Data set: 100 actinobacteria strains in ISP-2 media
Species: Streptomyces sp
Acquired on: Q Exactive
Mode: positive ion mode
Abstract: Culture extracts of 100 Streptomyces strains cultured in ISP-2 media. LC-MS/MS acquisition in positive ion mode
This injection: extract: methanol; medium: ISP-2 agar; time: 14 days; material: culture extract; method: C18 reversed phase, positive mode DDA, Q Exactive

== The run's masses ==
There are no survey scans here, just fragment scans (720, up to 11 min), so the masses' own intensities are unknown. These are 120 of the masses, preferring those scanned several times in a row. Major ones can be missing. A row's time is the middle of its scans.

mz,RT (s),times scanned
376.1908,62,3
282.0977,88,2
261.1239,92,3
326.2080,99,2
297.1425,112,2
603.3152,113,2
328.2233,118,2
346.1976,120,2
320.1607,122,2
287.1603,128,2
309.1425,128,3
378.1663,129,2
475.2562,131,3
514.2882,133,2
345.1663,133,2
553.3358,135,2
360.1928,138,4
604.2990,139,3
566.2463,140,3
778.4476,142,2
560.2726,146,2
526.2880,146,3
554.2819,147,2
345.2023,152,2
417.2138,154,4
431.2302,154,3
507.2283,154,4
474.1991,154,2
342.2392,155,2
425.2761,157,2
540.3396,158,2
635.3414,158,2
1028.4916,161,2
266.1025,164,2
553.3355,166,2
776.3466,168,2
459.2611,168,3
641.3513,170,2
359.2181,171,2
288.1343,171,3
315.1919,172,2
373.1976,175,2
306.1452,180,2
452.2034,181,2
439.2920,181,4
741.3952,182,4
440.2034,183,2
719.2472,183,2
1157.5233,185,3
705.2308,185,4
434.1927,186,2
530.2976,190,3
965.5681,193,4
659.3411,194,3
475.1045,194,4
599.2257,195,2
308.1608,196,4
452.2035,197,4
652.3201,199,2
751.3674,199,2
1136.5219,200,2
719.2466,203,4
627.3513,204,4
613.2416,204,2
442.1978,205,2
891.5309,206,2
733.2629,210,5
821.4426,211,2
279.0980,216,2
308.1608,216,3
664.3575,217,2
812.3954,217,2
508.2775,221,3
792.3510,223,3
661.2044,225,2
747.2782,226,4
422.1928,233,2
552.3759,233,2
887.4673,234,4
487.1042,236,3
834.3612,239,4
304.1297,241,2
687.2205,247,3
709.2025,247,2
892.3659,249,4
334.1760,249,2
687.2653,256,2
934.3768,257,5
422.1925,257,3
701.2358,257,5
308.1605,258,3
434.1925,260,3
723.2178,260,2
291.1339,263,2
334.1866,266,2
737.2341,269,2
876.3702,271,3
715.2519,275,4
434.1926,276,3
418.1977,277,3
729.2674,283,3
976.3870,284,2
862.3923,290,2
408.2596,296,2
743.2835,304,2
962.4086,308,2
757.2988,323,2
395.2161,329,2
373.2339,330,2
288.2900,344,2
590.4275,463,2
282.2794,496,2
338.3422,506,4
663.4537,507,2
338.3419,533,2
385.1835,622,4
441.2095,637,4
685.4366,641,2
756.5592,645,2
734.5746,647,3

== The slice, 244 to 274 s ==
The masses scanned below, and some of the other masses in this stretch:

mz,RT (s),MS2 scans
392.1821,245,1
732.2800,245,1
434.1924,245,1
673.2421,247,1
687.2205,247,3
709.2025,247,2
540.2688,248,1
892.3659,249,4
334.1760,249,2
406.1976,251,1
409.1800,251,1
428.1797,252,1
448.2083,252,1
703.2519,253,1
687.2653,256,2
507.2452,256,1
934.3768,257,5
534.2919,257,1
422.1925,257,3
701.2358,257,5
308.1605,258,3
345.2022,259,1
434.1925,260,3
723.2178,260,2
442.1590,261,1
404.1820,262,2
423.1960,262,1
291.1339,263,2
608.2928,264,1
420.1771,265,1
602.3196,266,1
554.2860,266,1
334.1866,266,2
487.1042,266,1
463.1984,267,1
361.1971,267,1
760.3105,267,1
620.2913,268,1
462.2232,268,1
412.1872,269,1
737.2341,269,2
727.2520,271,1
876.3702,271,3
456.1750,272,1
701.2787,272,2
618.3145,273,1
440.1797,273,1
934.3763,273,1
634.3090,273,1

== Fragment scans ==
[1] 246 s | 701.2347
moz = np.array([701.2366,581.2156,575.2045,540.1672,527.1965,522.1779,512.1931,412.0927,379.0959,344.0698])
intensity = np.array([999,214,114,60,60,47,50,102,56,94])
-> Tentative formulas, best first: C37H37N2O12+, score 0.16; C25H41N4O19+, score 0.14.

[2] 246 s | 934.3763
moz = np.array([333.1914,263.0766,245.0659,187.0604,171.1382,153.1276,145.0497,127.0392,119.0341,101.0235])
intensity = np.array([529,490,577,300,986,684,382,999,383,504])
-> Small ions: 171.1382 C10H19O2+, 153.1276 C10H17O+, 127.0392 C6H7O3+, 101.0235 C4H5O3+.

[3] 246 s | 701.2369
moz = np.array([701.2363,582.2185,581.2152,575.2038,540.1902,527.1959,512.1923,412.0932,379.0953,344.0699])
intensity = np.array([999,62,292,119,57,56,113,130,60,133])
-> No confident match or formula.

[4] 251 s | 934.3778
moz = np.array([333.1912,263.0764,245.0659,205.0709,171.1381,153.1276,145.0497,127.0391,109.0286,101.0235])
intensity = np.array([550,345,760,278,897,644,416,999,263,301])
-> Small ions: 171.1381 C10H19O2+, 153.1276 C10H17O+, 127.0391 C6H7O3+, 109.0286 C6H5O2+, 101.0235 C4H5O3+.

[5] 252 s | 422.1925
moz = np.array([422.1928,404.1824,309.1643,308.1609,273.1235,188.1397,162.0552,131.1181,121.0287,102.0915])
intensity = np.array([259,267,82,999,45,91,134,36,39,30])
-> C20H28N3O7+; most likely C20H27N3O7 as [M+H]+. No structure assigned. (p = 0.84).
Annotated peaks: m/z 422.1928 C20H28N3O7+ precursor | m/z 404.1824 C20H26N3O6+ (H2O lost) | m/z 308.1609 C15H22N3O4+ | m/z 273.1235 C15H17N2O3+ | m/z 188.1397 C8H18N3O2+ | m/z 162.0552 C9H8NO2+

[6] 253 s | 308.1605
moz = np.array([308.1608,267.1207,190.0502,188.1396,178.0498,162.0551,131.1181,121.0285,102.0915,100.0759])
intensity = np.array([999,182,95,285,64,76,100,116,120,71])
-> Ion formula probably C15H22N3O4+. (p = 0.82).
Annotated peaks: m/z 308.1608 C15H22N3O4+ precursor | m/z 267.1207 C12H17N3O4+• | m/z 190.0502 C10H8NO3+ | m/z 188.1396 C8H18N3O2+ | m/z 178.0498 C9H8NO3+ | m/z 162.0551 C9H8NO2+ | m/z 131.1181 C6H15N2O+ | m/z 121.0285 C7H5O2+ | m/z 102.0915 C5H12NO+ | m/z 100.0759 C5H10NO+

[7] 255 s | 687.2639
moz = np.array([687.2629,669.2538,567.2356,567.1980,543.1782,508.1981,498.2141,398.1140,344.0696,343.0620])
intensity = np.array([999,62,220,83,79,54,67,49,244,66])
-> Neutral losses: H2O to 669.2538.

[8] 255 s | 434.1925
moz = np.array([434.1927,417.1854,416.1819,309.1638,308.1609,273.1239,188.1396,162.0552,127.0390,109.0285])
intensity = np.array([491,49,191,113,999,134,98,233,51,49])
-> Ion formula probably C21H28N3O7+. (p = 0.72).
Annotated peaks: m/z 434.1927 C21H28N3O7+ precursor | m/z 416.1819 C21H26N3O6+ (H2O lost) | m/z 308.1609 C15H22N3O4+ | m/z 273.1239 C15H17N2O3+ | m/z 188.1396 C8H18N3O2+ | m/z 162.0552 C9H8NO2+ | m/z 127.0390 C6H7O3+ | m/z 109.0285 C6H5O2+

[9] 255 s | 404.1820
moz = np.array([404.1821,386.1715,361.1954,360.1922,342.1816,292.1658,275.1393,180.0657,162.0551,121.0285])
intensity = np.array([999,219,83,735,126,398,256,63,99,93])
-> C20H26N3O6+; most likely C20H25N3O6 as [M+H]+. No structure assigned. (p = 0.82).
Annotated peaks: m/z 404.1821 C20H26N3O6+ precursor | m/z 386.1715 C20H24N3O5+ (H2O lost) | m/z 360.1922 C19H26N3O4+ (CO2 lost) | m/z 342.1816 C19H24N3O3+ (CH2O3 lost) | m/z 292.1658 C15H22N3O3+ | m/z 275.1393 C15H19N2O3+ | m/z 180.0657 C9H10NO3+ | m/z 162.0551 C9H8NO2+ | m/z 121.0285 C7H5O2+

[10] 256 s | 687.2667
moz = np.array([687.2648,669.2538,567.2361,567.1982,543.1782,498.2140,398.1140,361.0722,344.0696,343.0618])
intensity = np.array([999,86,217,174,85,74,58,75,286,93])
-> Tentative formulas, best first: C36H39N4O10+, score 0.17. Neutral losses: H2O to 669.2538.

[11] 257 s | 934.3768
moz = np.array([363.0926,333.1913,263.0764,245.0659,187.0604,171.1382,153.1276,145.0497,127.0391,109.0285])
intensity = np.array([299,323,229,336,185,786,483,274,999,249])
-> Small ions: 171.1382 C10H19O2+, 153.1276 C10H17O+, 127.0391 C6H7O3+, 109.0285 C6H5O2+.

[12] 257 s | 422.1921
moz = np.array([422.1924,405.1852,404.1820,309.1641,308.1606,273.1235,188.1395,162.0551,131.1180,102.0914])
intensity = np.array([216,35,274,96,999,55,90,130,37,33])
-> C20H28N3O7+; most likely C20H27N3O7 as [M+H]+. No structure assigned. (p = 0.84).
Annotated peaks: m/z 422.1924 C20H28N3O7+ precursor | m/z 404.1820 C20H26N3O6+ (H2O lost) | m/z 308.1606 C15H22N3O4+ | m/z 273.1235 C15H17N2O3+ | m/z 188.1395 C8H18N3O2+ | m/z 162.0551 C9H8NO2+

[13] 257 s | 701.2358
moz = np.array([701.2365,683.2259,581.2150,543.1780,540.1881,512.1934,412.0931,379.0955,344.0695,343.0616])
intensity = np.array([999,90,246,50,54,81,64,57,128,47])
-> Tentative formulas, best first: C25H41N4O19+, score 0.22; C37H37N2O12+, score 0.09. Neutral losses: H2O to 683.2259.

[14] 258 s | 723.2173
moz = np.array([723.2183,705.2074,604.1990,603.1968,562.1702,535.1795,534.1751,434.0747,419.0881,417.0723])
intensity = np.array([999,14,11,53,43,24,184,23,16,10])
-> Tentative formulas, best first: C39H35N2O12+, score 0.24.

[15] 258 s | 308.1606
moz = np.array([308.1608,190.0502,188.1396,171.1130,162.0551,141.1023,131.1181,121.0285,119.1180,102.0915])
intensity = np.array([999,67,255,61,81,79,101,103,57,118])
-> Ion formula probably C15H22N3O4+. (p = 0.82).
Annotated peaks: m/z 308.1608 C15H22N3O4+ precursor | m/z 190.0502 C10H8NO3+ | m/z 188.1396 C8H18N3O2+ | m/z 171.1130 C8H15N2O2+ | m/z 162.0551 C9H8NO2+ | m/z 141.1023 C7H13N2O+ | m/z 131.1181 C6H15N2O+ | m/z 121.0285 C7H5O2+ | m/z 119.1180 C5H15N2O+ | m/z 102.0915 C5H12NO+

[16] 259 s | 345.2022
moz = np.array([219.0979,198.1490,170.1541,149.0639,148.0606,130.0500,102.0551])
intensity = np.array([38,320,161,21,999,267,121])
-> C16H29N2O6+; most likely C16H28N2O6 as [M+H]+. No structure assigned. (p = 0.99).
Annotated peaks: m/z 198.1490 C11H20NO2+ | m/z 170.1541 C10H20NO+ | m/z 148.0606 C5H10NO4+ | m/z 130.0500 C5H8NO3+ | m/z 102.0551 C4H8NO2+
Ranked candidates for C16H28N2O6 [M+H]+: CCCCCCCC(=O)NC(C)C(=O)NC(CCC(=O)O)C(=O)O (in silico): 0.06 | CCCCCC(=O)NC(C(=O)NC(CCC(=O)O)C(=O)O)C(C)C (in silico): 0.04 | not listed: 0.90

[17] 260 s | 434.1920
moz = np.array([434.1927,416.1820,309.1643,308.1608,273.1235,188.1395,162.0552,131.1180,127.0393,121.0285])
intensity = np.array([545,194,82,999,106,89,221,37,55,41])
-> Ion formula probably C21H28N3O7+. (p = 0.72).
Annotated peaks: m/z 434.1927 C21H28N3O7+ precursor | m/z 416.1820 C21H26N3O6+ (H2O lost) | m/z 308.1608 C15H22N3O4+ | m/z 273.1235 C15H17N2O3+ | m/z 188.1395 C8H18N3O2+ | m/z 162.0552 C9H8NO2+ | m/z 127.0393 C6H7O3+ | m/z 121.0285 C7H5O2+

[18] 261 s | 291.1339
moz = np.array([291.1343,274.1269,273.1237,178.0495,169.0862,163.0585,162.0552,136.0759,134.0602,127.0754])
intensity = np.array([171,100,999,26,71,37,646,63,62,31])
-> C15H19N2O4+; most likely C15H18N2O4 as [M+H]+. No structure assigned. (p = 0.92).
Annotated peaks: m/z 291.1343 C15H19N2O4+ precursor | m/z 273.1237 C15H17N2O3+ (H2O lost) | m/z 169.0862 C9H13O3+ | m/z 162.0552 C9H8NO2+ | m/z 136.0759 C8H10NO+ | m/z 134.0602 C8H8NO+

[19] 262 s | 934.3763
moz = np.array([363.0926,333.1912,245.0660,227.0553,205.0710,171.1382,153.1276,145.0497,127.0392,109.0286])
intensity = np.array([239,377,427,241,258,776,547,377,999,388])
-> Small ions: 171.1382 C10H19O2+, 153.1276 C10H17O+, 127.0392 C6H7O3+, 109.0286 C6H5O2+.

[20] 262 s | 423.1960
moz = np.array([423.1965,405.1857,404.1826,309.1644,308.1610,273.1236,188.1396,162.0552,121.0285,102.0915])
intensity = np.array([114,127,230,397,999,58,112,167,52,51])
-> Neutral losses: H2O to 405.1857. Small ions: 102.0915 C5H12NO+.

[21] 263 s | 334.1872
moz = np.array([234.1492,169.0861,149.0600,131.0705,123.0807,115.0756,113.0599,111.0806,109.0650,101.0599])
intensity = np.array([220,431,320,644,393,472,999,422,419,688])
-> Ion formula probably C15H28NO7+. (p = 0.88).
Annotated peaks: m/z 234.1492 C14H20NO2+ | m/z 169.0861 C9H13O3+ | m/z 149.0600 C9H9O2+ | m/z 131.0705 C6H11O3+ | m/z 123.0807 C8H11O+ | m/z 115.0756 C6H11O2+ | m/z 113.0599 C6H9O2+ | m/z 111.0806 C7H11O+ | m/z 109.0650 C7H9O+ | m/z 101.0599 C5H9O2+

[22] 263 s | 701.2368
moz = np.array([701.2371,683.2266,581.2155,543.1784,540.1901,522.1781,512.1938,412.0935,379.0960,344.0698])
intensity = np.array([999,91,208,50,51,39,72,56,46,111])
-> Tentative formulas, best first: C25H41N4O19+, score 0.12. Neutral losses: H2O to 683.2266.

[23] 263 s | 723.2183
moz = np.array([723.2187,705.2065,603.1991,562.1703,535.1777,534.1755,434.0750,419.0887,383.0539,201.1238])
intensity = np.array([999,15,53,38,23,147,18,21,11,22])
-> Tentative formulas, best first: C39H35N2O12+, score 0.27. Neutral losses: H2O to 705.2065.

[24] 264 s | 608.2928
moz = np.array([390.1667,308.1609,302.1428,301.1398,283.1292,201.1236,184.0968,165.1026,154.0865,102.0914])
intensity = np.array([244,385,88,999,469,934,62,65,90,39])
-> C28H42N5O10+; most likely C28H41N5O10 as [M+H]+. No structure assigned. (p = 0.92). Likely class: Carboxylic acids and derivatives.
Annotated peaks: m/z 390.1667 C19H24N3O6+ | m/z 308.1609 C15H22N3O4+ | m/z 301.1398 C13H21N2O6+ | m/z 283.1292 C13H19N2O5+ | m/z 201.1236 C9H17N2O3+ | m/z 184.0968 C9H14NO3+ | m/z 165.1026 C9H13N2O+ | m/z 154.0865 C8H12NO2+
Ranked candidates for C28H41N5O10 [M+H]+: O=C(O)CCC(=O)N(O)CCCCCNC(=O)CCC(=O)N(O)CCCCCNC(=O)C1COC(c2ccccc2O)=N1 (in silico): 0.11 | not listed: 0.89

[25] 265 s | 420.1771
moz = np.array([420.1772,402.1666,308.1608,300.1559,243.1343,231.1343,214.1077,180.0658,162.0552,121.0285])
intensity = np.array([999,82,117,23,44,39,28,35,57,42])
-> Ion formula probably C20H26N3O7+. (p = 0.57).
Annotated peaks: m/z 420.1772 C20H26N3O7+ precursor | m/z 402.1666 C20H24N3O6+ (H2O lost) | m/z 308.1608 C15H22N3O4+ | m/z 300.1559 C13H22N3O5+ | m/z 243.1343 C11H19N2O4+ | m/z 231.1343 C10H19N2O4+ | m/z 214.1077 C10H16NO4+ | m/z 180.0658 C9H10NO3+ | m/z 162.0552 C9H8NO2+ | m/z 121.0285 C7H5O2+

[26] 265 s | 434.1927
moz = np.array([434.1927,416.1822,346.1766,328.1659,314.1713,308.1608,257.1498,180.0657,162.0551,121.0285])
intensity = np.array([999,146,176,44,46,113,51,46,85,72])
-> Ion formula probably C21H28N3O7+. (p = 0.54).
Annotated peaks: m/z 434.1927 C21H28N3O7+ precursor | m/z 416.1822 C21H26N3O6+ (H2O lost) | m/z 346.1766 C18H24N3O4+ (C3H4O3 lost) | m/z 328.1659 C18H22N3O3+ | m/z 314.1713 C14H24N3O5+ | m/z 308.1608 C15H22N3O4+ | m/z 257.1498 C12H21N2O4+ | m/z 180.0657 C9H10NO3+ | m/z 162.0551 C9H8NO2+ | m/z 121.0285 C7H5O2+

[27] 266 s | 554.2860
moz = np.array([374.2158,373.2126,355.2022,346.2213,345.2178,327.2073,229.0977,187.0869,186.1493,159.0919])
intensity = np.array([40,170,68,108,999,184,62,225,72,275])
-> Ion formula probably C30H40N3O7+. (p = 0.54).
Annotated peaks: m/z 373.2126 C21H29N2O4+ | m/z 355.2022 C21H27N2O3+ | m/z 345.2178 C20H29N2O3+ | m/z 327.2073 C20H27N2O2+ | m/z 229.0977 C13H13N2O2+ | m/z 187.0869 C11H11N2O+ | m/z 186.1493 C10H20NO2+ | m/z 159.0919 C10H11N2+

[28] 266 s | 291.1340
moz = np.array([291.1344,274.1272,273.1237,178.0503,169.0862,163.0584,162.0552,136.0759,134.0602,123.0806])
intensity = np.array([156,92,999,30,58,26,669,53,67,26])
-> C15H19N2O4+; most likely C15H18N2O4 as [M+H]+. No structure assigned. (p = 0.95).
Annotated peaks: m/z 291.1344 C15H19N2O4+ precursor | m/z 273.1237 C15H17N2O3+ (H2O lost) | m/z 169.0862 C9H13O3+ | m/z 162.0552 C9H8NO2+ | m/z 136.0759 C8H10NO+ | m/z 134.0602 C8H8NO+
Ranked candidates for C15H18N2O4 [M+H]+: O=C1NC(C(O)c2ccc(O)cc2)C(=O)N2CCCCC12 (in silico): 0.08 | Terezine N, COC1=NC(O)(C(C)C)C(=O)NC1=Cc1ccc(O)cc1: 0.03 | not listed: 0.89

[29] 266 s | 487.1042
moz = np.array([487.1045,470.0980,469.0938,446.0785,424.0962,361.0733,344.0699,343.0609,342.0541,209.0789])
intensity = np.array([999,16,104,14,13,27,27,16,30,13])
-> Neutral losses: H2O to 469.0938.

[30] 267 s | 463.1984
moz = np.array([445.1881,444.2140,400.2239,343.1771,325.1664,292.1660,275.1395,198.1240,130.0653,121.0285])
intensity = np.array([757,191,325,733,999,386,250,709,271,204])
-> Tentative formulas, best first: C25H27N4O5+, score 0.27. Neutral losses: H2O to 445.1881. Small ions: 130.0653 C9H8N+. Possible markers: 130.0653 (indole methylene).

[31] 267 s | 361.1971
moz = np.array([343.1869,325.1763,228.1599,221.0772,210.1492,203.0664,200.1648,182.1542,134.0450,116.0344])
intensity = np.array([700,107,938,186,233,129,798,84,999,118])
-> C16H29N2O7+; most likely C16H28N2O7 as [M+H]+. No structure assigned. (p = 1.00). Likely class: Carboxylic acids and derivatives.
Annotated peaks: m/z 343.1869 C16H27N2O6+ (H2O lost) | m/z 325.1763 C16H25N2O5+ (2 H2O lost) | m/z 228.1599 C12H22NO3+ | m/z 221.0772 C7H13N2O6+ | m/z 210.1492 C12H20NO2+ | m/z 203.0664 C7H11N2O5+ | m/z 200.1648 C11H22NO2+ | m/z 182.1542 C11H20NO+ | m/z 134.0450 C4H8NO4+ | m/z 116.0344 C4H6NO3+
Ranked candidates for C16H28N2O7 [M+H]+: CCCCCCCCC(=O)NC(CO)C(=O)NC(CC(=O)O)C(=O)O (in silico): 0.19 | not listed: 0.81

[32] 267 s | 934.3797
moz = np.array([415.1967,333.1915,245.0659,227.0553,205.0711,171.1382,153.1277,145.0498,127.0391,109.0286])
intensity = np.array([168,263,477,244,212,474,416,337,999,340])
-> Small ions: 171.1382 C10H19O2+, 153.1277 C10H17O+, 127.0391 C6H7O3+, 109.0286 C6H5O2+.

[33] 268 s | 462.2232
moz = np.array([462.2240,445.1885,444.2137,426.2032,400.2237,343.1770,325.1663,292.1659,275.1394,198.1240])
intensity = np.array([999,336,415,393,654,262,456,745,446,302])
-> Tentative formulas, best first: C23H32N3O7+, score 0.84. The first would be C23H31N3O7 as [M+H]+. Assuming C23H32N3O7+: assigned product ions: 444.2137 C23H30N3O6+, 426.2032 C23H28N3O5+, 400.2237 C22H30N3O4+, 325.1663 C17H25O6+, 292.1659 C15H22N3O3+, 275.1394 C15H19N2O3+, 198.1240 C9H16N3O2+. Neutral losses: H2O to 444.2137, 2 H2O to 426.2032.

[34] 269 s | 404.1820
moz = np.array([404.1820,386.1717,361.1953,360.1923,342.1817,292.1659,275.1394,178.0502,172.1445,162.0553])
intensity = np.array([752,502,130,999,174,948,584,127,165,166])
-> C20H26N3O6+; most likely C20H25N3O6 as [M+H]+. No structure assigned. (p = 0.82).
Annotated peaks: m/z 404.1820 C20H26N3O6+ precursor | m/z 386.1717 C20H24N3O5+ (H2O lost) | m/z 360.1923 C19H26N3O4+ (CO2 lost) | m/z 342.1817 C19H24N3O3+ (CH2O3 lost) | m/z 292.1659 C15H22N3O3+ | m/z 275.1394 C15H19N2O3+ | m/z 178.0502 C9H8NO3+ | m/z 172.1445 C8H18N3O+ | m/z 162.0553 C9H8NO2+

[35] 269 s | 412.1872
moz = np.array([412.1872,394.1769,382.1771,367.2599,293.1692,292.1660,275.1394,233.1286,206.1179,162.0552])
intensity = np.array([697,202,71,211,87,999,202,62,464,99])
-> C22H26N3O5+; most likely C22H25N3O5 as [M+H]+. No structure assigned. (p = 0.94).
Annotated peaks: m/z 412.1872 C22H26N3O5+ precursor | m/z 394.1769 C22H24N3O4+ (H2O lost) | m/z 382.1771 C21H24N3O4+ (CH2O lost) | m/z 292.1660 C15H22N3O3+ | m/z 275.1394 C15H19N2O3+ | m/z 233.1286 C13H17N2O2+ | m/z 206.1179 C12H16NO2+ | m/z 162.0552 C9H8NO2+

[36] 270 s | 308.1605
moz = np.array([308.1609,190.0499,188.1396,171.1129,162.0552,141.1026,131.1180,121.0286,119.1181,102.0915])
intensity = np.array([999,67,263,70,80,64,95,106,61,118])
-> Ion formula probably C15H22N3O4+. (p = 0.82).
Annotated peaks: m/z 190.0499 C10H8NO3+ | m/z 188.1396 C8H18N3O2+ | m/z 171.1129 C8H15N2O2+ | m/z 162.0552 C9H8NO2+ | m/z 141.1026 C7H13N2O+ | m/z 131.1180 C6H15N2O+ | m/z 121.0286 C7H5O2+ | m/z 119.1181 C5H15N2O+ | m/z 102.0915 C5H12NO+

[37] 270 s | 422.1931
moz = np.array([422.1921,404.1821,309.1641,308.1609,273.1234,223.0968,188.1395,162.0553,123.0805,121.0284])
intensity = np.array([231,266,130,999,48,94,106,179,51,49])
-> C20H28N3O7+; most likely C20H27N3O7 as [M+H]+. No structure assigned. (p = 0.83).
Annotated peaks: m/z 422.1921 C20H28N3O7+ precursor | m/z 404.1821 C20H26N3O6+ (H2O lost) | m/z 308.1609 C15H22N3O4+ | m/z 273.1234 C15H17N2O3+ | m/z 223.0968 C12H15O4+ | m/z 188.1395 C8H18N3O2+ | m/z 162.0553 C9H8NO2+ | m/z 123.0805 C8H11O+ | m/z 121.0284 C7H5O2+

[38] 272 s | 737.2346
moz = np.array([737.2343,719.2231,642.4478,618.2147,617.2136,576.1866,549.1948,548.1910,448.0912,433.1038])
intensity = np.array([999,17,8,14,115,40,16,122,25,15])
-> Tentative formulas, best first: C40H37N2O12+, score 0.73. The first would be C40H36N2O12 as [M+H]+. Assuming C40H37N2O12+: fragment formulas: 719.2231 C40H35N2O11+, 617.2136 C33H33N2O10+, 576.1866 C31H30NO10+, 548.1910 C30H30NO9+, 433.1038 C23H17N2O7+. Neutral losses: H2O to 719.2231.

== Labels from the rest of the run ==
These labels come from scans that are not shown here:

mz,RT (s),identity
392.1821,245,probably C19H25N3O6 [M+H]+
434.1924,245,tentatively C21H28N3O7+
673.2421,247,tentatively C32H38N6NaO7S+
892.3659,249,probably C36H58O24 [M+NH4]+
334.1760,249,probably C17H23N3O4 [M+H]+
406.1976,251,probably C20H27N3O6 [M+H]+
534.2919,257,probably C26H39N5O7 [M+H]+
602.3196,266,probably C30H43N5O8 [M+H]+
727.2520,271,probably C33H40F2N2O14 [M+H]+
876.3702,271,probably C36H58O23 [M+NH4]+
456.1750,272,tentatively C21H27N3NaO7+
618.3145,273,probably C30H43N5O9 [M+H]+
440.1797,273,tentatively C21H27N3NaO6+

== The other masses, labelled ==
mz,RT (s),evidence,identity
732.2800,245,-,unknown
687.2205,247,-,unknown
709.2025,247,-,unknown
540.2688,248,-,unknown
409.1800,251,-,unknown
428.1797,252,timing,probably [M+Na]+ of the molecule that gives 406.1976 (C20H27N3O6)
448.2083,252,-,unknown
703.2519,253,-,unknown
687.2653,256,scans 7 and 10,unknown
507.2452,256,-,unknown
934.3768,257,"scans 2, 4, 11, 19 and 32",unknown
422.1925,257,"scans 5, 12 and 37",probably C20H27N3O7 [M+H]+
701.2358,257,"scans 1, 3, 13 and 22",unknown
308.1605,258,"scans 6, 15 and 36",tentatively C15H22N3O4+
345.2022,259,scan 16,probably C16H28N2O6 [M+H]+
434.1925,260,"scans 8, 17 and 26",tentatively C21H28N3O7+
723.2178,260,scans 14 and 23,unknown
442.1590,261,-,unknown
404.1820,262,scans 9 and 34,probably C20H25N3O6 [M+H]+
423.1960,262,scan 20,unknown
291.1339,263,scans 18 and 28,probably C15H18N2O4 [M+H]+
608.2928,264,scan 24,probably C28H41N5O10 [M+H]+
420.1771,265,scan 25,tentatively C20H26N3O7+
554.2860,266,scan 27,tentatively C30H40N3O7+
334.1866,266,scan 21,tentatively C15H28NO7+
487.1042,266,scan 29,unknown
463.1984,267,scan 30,unknown
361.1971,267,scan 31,probably C16H28N2O7 [M+H]+
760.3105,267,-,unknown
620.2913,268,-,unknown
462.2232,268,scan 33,unknown
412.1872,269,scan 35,probably C22H25N3O5 [M+H]+
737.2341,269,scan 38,unknown
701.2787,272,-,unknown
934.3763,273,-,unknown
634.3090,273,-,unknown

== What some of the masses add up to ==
- At 251 s, 2 masses probably come from one molecule, C20H27N3O6: 406.1976 [M+H]+ and 428.1797 [M+Na]+.